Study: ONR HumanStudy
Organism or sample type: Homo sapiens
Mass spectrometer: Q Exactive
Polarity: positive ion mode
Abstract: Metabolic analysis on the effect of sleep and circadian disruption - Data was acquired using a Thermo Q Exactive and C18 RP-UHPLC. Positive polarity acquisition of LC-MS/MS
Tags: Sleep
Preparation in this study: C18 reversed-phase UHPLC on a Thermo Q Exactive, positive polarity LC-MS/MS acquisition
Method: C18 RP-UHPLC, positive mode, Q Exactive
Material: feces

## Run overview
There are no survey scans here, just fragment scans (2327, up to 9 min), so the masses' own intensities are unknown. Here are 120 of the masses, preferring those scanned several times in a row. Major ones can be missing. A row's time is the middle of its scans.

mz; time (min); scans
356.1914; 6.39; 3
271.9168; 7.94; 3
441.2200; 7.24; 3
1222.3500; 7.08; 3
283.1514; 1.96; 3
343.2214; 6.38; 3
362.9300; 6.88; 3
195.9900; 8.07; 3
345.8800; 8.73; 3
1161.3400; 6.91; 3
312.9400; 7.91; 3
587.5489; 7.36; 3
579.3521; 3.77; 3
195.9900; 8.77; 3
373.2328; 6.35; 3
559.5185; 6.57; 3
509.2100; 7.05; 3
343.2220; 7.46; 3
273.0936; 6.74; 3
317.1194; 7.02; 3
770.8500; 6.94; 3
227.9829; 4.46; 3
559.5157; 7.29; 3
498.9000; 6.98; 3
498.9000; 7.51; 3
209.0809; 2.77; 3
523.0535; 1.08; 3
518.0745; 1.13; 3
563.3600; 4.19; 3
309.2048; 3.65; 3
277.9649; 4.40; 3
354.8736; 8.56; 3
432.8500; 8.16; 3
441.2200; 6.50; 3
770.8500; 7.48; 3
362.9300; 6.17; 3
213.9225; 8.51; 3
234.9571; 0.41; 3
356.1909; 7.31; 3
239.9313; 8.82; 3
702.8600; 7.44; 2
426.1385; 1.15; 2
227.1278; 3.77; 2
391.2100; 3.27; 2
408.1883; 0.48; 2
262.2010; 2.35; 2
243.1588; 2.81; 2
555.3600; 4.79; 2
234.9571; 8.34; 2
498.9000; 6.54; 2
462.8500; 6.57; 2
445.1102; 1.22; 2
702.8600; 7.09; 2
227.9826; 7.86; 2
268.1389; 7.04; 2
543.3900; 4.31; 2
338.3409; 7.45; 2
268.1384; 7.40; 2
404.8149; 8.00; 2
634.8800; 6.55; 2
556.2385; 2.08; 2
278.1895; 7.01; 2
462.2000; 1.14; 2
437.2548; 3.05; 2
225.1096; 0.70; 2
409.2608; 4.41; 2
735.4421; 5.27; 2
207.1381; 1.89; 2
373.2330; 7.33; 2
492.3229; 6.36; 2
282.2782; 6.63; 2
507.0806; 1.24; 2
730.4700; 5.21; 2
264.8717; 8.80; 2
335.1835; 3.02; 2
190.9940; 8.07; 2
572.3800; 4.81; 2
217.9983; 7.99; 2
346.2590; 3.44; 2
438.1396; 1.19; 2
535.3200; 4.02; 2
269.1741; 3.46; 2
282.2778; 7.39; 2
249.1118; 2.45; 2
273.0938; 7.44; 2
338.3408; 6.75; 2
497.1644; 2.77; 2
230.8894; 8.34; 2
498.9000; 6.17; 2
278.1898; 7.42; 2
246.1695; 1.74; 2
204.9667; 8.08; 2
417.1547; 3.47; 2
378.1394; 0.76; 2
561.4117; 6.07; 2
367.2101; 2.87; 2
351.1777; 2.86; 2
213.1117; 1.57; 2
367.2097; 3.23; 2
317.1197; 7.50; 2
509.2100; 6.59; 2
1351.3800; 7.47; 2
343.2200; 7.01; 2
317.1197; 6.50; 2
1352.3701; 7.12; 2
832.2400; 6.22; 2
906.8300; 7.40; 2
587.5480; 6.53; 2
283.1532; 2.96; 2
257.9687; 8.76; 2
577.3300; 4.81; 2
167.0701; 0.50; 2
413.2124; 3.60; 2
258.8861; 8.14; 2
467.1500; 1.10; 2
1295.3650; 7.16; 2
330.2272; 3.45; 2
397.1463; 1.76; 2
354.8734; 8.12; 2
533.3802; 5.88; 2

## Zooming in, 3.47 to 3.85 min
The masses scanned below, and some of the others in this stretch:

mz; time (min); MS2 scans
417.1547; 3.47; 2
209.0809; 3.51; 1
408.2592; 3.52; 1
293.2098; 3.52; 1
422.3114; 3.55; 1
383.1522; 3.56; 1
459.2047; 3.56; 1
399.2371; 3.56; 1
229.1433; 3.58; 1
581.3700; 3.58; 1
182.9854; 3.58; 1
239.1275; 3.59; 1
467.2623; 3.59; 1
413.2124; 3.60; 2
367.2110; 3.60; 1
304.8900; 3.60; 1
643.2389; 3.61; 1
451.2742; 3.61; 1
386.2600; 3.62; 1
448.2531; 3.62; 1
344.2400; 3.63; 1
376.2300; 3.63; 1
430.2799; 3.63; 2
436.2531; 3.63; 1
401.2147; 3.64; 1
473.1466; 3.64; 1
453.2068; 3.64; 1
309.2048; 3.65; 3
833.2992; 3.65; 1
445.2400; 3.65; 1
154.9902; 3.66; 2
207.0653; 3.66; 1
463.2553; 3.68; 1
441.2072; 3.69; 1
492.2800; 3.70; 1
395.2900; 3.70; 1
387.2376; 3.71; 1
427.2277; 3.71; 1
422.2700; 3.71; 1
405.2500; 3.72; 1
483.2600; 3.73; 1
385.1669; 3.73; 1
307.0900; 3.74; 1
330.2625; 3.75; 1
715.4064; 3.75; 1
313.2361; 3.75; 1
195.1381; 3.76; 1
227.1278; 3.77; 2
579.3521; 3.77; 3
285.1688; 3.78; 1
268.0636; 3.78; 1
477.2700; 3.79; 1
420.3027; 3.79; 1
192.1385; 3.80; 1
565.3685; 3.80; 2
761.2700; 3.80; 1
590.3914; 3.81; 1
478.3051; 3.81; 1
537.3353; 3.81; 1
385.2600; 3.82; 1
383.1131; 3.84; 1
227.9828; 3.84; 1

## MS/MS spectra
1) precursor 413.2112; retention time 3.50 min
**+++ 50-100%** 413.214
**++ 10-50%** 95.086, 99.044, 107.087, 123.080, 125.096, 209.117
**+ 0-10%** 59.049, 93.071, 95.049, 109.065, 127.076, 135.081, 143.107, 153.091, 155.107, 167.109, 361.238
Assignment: Tentative composition C19H34NaO8+. This scan alone may not settle the call. (p = 0.72)

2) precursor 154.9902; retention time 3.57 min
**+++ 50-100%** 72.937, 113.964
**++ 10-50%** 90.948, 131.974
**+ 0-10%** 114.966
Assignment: Likely inorganic or metal-containing ion. (p = 0.80)

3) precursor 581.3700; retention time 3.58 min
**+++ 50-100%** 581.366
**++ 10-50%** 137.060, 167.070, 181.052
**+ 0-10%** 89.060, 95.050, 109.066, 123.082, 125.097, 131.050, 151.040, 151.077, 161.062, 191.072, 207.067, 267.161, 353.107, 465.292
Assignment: Small ions: 109.066 C7H9O+, 89.060 C4H9O2+.

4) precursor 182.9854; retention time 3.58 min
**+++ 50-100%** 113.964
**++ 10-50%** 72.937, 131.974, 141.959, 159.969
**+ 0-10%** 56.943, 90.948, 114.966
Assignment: Likely inorganic or metal-containing ion. (p = 0.80)

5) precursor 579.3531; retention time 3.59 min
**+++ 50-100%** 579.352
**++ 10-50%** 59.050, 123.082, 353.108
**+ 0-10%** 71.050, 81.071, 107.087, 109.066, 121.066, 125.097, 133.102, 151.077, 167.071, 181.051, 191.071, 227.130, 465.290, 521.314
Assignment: Tentative composition C32H51O9+. Another ion of the same compound would help confirm this. (p = 0.58)

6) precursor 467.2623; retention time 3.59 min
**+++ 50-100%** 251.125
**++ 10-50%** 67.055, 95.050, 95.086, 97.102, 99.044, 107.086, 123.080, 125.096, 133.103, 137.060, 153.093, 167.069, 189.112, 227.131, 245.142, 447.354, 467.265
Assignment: Small ions: 107.086 C8H11+, 97.102 C7H13+, 95.086 C7H11+, 67.055 C5H7+.

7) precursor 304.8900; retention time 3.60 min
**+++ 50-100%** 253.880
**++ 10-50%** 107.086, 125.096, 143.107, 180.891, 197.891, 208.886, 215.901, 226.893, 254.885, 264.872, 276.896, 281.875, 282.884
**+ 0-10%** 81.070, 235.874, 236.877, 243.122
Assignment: Likely inorganic or metal-containing ion. (p = 0.80)

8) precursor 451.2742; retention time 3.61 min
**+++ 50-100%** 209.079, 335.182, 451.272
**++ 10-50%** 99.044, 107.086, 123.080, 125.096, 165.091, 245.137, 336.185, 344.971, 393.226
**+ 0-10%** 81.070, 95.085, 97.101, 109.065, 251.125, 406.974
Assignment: Small ions: 107.086 C8H11+, 97.101 C7H13+, 95.085 C7H11+, 81.070 C6H9+.

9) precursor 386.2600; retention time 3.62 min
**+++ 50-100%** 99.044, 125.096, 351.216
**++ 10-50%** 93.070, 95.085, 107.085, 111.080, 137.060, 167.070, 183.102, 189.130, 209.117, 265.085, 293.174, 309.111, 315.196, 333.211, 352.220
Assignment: Small ions: 107.085 C8H11+, 93.070 C7H9+.

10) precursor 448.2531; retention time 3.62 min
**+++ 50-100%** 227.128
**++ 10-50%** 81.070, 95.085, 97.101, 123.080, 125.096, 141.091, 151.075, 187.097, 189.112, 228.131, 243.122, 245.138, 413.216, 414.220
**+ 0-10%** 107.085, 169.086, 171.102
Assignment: Tentative composition C21H38NO9+.

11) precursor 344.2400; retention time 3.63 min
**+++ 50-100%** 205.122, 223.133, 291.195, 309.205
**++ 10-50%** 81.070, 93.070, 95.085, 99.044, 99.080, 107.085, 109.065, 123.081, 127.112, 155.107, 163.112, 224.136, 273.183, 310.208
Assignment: Likely formula C18H30O5 ([M+NH4]+, ion C18H34NO5+). This scan alone may not settle the call. (p = 0.78)

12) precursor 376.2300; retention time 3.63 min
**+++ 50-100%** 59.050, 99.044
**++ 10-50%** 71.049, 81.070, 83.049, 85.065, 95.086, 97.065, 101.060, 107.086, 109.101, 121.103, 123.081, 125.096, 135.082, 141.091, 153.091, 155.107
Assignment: Likely formula C18H30O7 ([M+NH4]+, ion C18H34NO7+). This scan alone may not settle the call. (p = 0.77)

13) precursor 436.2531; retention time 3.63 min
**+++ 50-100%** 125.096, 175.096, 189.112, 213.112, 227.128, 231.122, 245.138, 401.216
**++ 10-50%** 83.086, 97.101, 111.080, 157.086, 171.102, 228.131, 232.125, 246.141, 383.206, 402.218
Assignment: Tentative composition C20H38NO9+.

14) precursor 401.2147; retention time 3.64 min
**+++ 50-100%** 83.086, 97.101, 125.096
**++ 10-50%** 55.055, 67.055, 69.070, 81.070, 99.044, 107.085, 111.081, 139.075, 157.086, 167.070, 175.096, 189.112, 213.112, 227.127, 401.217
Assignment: Tentative composition C20H33O8+. (p = 0.70)

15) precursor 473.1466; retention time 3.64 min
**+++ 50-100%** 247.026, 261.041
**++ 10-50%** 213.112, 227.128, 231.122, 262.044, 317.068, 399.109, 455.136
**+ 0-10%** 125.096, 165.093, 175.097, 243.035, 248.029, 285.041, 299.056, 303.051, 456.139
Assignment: Ranked ion formulas (unconfirmed): C25H21N4O6+ 0.10. Losses from the precursor: H2O to 455.136.

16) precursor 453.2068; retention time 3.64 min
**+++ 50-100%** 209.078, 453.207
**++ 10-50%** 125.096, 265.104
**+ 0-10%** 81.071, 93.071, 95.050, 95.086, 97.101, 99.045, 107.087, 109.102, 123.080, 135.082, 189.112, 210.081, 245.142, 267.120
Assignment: Likely formula C21H34O9 ([M+Na]+, ion C21H34NaO9+). (p = 0.87)

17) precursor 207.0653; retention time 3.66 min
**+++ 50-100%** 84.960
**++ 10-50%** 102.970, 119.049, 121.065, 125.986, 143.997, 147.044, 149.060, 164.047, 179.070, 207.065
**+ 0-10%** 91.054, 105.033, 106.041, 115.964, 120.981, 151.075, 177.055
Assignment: Tentative composition C11H11O4+. Some main peaks are unassigned, so the spectrum may be mixed.

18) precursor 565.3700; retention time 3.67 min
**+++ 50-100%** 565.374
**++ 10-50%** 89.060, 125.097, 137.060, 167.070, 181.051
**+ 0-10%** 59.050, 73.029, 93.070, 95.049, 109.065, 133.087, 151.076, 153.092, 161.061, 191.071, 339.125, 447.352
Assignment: Ranked ion formulas (unconfirmed): C27H53N2O10+ 0.10. Small ions: 93.070 C7H9+, 89.060 C4H9O2+, 73.029 C3H5O2+, 59.050 C3H7O+.

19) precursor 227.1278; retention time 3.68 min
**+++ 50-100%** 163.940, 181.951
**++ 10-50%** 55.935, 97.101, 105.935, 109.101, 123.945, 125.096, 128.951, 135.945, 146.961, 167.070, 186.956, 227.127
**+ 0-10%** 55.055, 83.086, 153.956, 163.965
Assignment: Likely inorganic or metal-containing ion. (p = 0.80)

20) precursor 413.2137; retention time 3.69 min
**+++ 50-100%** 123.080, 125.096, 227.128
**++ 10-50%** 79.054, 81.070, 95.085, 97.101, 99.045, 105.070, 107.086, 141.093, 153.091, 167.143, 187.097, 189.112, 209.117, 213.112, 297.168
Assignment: Tentative composition C21H33O8+. Another ion of the same compound would help confirm this. (p = 0.69)

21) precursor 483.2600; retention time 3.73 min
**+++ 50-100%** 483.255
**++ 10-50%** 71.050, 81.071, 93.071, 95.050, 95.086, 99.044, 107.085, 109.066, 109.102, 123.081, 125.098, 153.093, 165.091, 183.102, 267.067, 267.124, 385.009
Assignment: Small ions: 109.102 C8H13+, 109.066 C7H9O+, 95.086 C7H11+, 93.071 C7H9+, 81.071 C6H9+.

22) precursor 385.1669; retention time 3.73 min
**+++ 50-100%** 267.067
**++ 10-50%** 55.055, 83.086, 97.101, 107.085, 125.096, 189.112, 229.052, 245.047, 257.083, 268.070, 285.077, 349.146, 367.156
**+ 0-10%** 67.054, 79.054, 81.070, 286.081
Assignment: Ranked ion formulas (unconfirmed): C20H22FN4O3+ 0.23. Losses from the precursor: H2O to 367.156, 2 H2O to 349.146. Small ions: 107.085 C8H11+, 97.101 C7H13+, 83.086 C6H11+, 79.054 C6H7+, 55.055 C4H7+.

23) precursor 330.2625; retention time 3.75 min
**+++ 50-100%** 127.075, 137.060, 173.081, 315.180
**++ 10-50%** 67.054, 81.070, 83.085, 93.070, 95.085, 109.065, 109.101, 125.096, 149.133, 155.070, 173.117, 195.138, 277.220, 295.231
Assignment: Likely formula C18H32O4 ([M+NH4]+, ion C18H36NO4+). (p = 0.75)

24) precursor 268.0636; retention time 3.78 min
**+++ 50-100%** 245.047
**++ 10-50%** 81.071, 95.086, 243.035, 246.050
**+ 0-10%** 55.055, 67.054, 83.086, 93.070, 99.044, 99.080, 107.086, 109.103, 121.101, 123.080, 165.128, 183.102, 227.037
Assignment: Small ions: 107.086 C8H11+, 95.086 C7H11+, 83.086 C6H11+, 81.071 C6H9+, 67.054 C5H7+.

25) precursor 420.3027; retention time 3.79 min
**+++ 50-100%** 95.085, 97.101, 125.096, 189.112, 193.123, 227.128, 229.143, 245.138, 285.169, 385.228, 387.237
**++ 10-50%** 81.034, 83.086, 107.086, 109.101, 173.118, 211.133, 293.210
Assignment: Small ions: 109.101 C8H13+, 107.086 C8H11+, 97.101 C7H13+, 95.085 C7H11+, 83.086 C6H11+.

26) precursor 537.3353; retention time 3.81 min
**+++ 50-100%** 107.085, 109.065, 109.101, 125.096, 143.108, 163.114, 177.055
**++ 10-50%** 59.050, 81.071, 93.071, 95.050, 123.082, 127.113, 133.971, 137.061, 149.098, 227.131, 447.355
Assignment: Small ions: 109.101 C8H13+, 107.085 C8H11+, 93.071 C7H9+, 81.071 C6H9+, 59.050 C3H7O+.

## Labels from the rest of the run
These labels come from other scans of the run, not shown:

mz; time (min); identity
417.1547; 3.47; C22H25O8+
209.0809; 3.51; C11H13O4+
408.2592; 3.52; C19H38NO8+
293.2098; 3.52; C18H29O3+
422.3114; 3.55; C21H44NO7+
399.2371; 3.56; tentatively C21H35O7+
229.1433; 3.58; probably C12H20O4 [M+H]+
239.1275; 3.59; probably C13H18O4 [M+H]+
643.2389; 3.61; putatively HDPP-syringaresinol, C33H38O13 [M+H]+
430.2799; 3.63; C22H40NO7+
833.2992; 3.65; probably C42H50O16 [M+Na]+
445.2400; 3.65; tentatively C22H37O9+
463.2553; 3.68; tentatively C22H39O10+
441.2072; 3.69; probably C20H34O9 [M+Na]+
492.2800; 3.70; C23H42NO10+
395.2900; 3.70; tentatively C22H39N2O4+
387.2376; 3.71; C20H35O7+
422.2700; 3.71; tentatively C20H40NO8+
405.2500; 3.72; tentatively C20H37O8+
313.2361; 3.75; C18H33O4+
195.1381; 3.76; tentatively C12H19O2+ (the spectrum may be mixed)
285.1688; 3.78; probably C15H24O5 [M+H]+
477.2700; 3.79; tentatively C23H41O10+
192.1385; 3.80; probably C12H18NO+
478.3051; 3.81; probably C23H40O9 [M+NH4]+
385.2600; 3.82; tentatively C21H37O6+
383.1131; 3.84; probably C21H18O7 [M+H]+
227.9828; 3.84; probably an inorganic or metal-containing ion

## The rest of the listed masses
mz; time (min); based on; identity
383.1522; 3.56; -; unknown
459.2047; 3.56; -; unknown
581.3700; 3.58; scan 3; unknown
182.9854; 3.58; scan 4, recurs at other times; probably an inorganic or metal-containing ion (perhaps background, or a peak's tail)
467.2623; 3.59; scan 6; unknown
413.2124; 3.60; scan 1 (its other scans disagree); tentatively C19H34NaO8+
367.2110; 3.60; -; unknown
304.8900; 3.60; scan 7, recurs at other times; probably an inorganic or metal-containing ion (perhaps background, or a peak's tail)
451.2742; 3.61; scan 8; unknown
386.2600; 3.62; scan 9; unknown
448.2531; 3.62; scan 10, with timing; probably [M+NH4]+ of the molecule that gives 453.2068 (C21H34O9)
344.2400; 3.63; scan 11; probably C18H30O5 [M+NH4]+
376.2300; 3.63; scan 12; probably C18H30O7 [M+NH4]+
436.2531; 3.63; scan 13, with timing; probably [M+NH4]+ of the molecule that gives 441.2072 (C20H34O9)
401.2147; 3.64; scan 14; tentatively C20H33O8+
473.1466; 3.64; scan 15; unknown
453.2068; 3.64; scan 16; probably C21H34O9 [M+Na]+
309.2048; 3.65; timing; probably [M+H-H2O]+ of the molecule that gives 344.2400 (C18H30O5)
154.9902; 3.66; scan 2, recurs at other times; probably an inorganic or metal-containing ion (perhaps background, or a peak's tail)
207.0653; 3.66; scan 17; tentatively C11H11O4+ (the spectrum may be mixed)
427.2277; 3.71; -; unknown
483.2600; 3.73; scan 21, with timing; probably [M+Na]+ of the molecule that gives 478.3051 (C23H40O9)
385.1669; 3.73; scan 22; unknown
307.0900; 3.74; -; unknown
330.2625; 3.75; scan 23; probably C18H32O4 [M+NH4]+
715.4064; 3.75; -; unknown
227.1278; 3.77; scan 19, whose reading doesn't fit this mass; unknown
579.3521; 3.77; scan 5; tentatively C32H51O9+
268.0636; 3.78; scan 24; unknown
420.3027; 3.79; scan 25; unknown
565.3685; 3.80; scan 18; unknown
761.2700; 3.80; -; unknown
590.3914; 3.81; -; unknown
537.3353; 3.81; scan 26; unknown

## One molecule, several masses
- At 3.63 min, 2 masses probably come from one molecule, C18H30O5: 344.2400 [M+NH4]+ and 309.2048 [M+H-H2O]+.
- At 3.64 min, 2 masses probably come from one molecule, C21H34O9: 453.2068 [M+Na]+ and 448.2531 [M+NH4]+.
- At 3.69 min, 2 masses probably come from one molecule, C20H34O9: 441.2072 [M+Na]+ and 436.2531 [M+NH4]+.
- At 3.81 min, 2 masses probably come from one molecule, C23H40O9: 478.3051 [M+NH4]+ and 483.2600 [M+Na]+.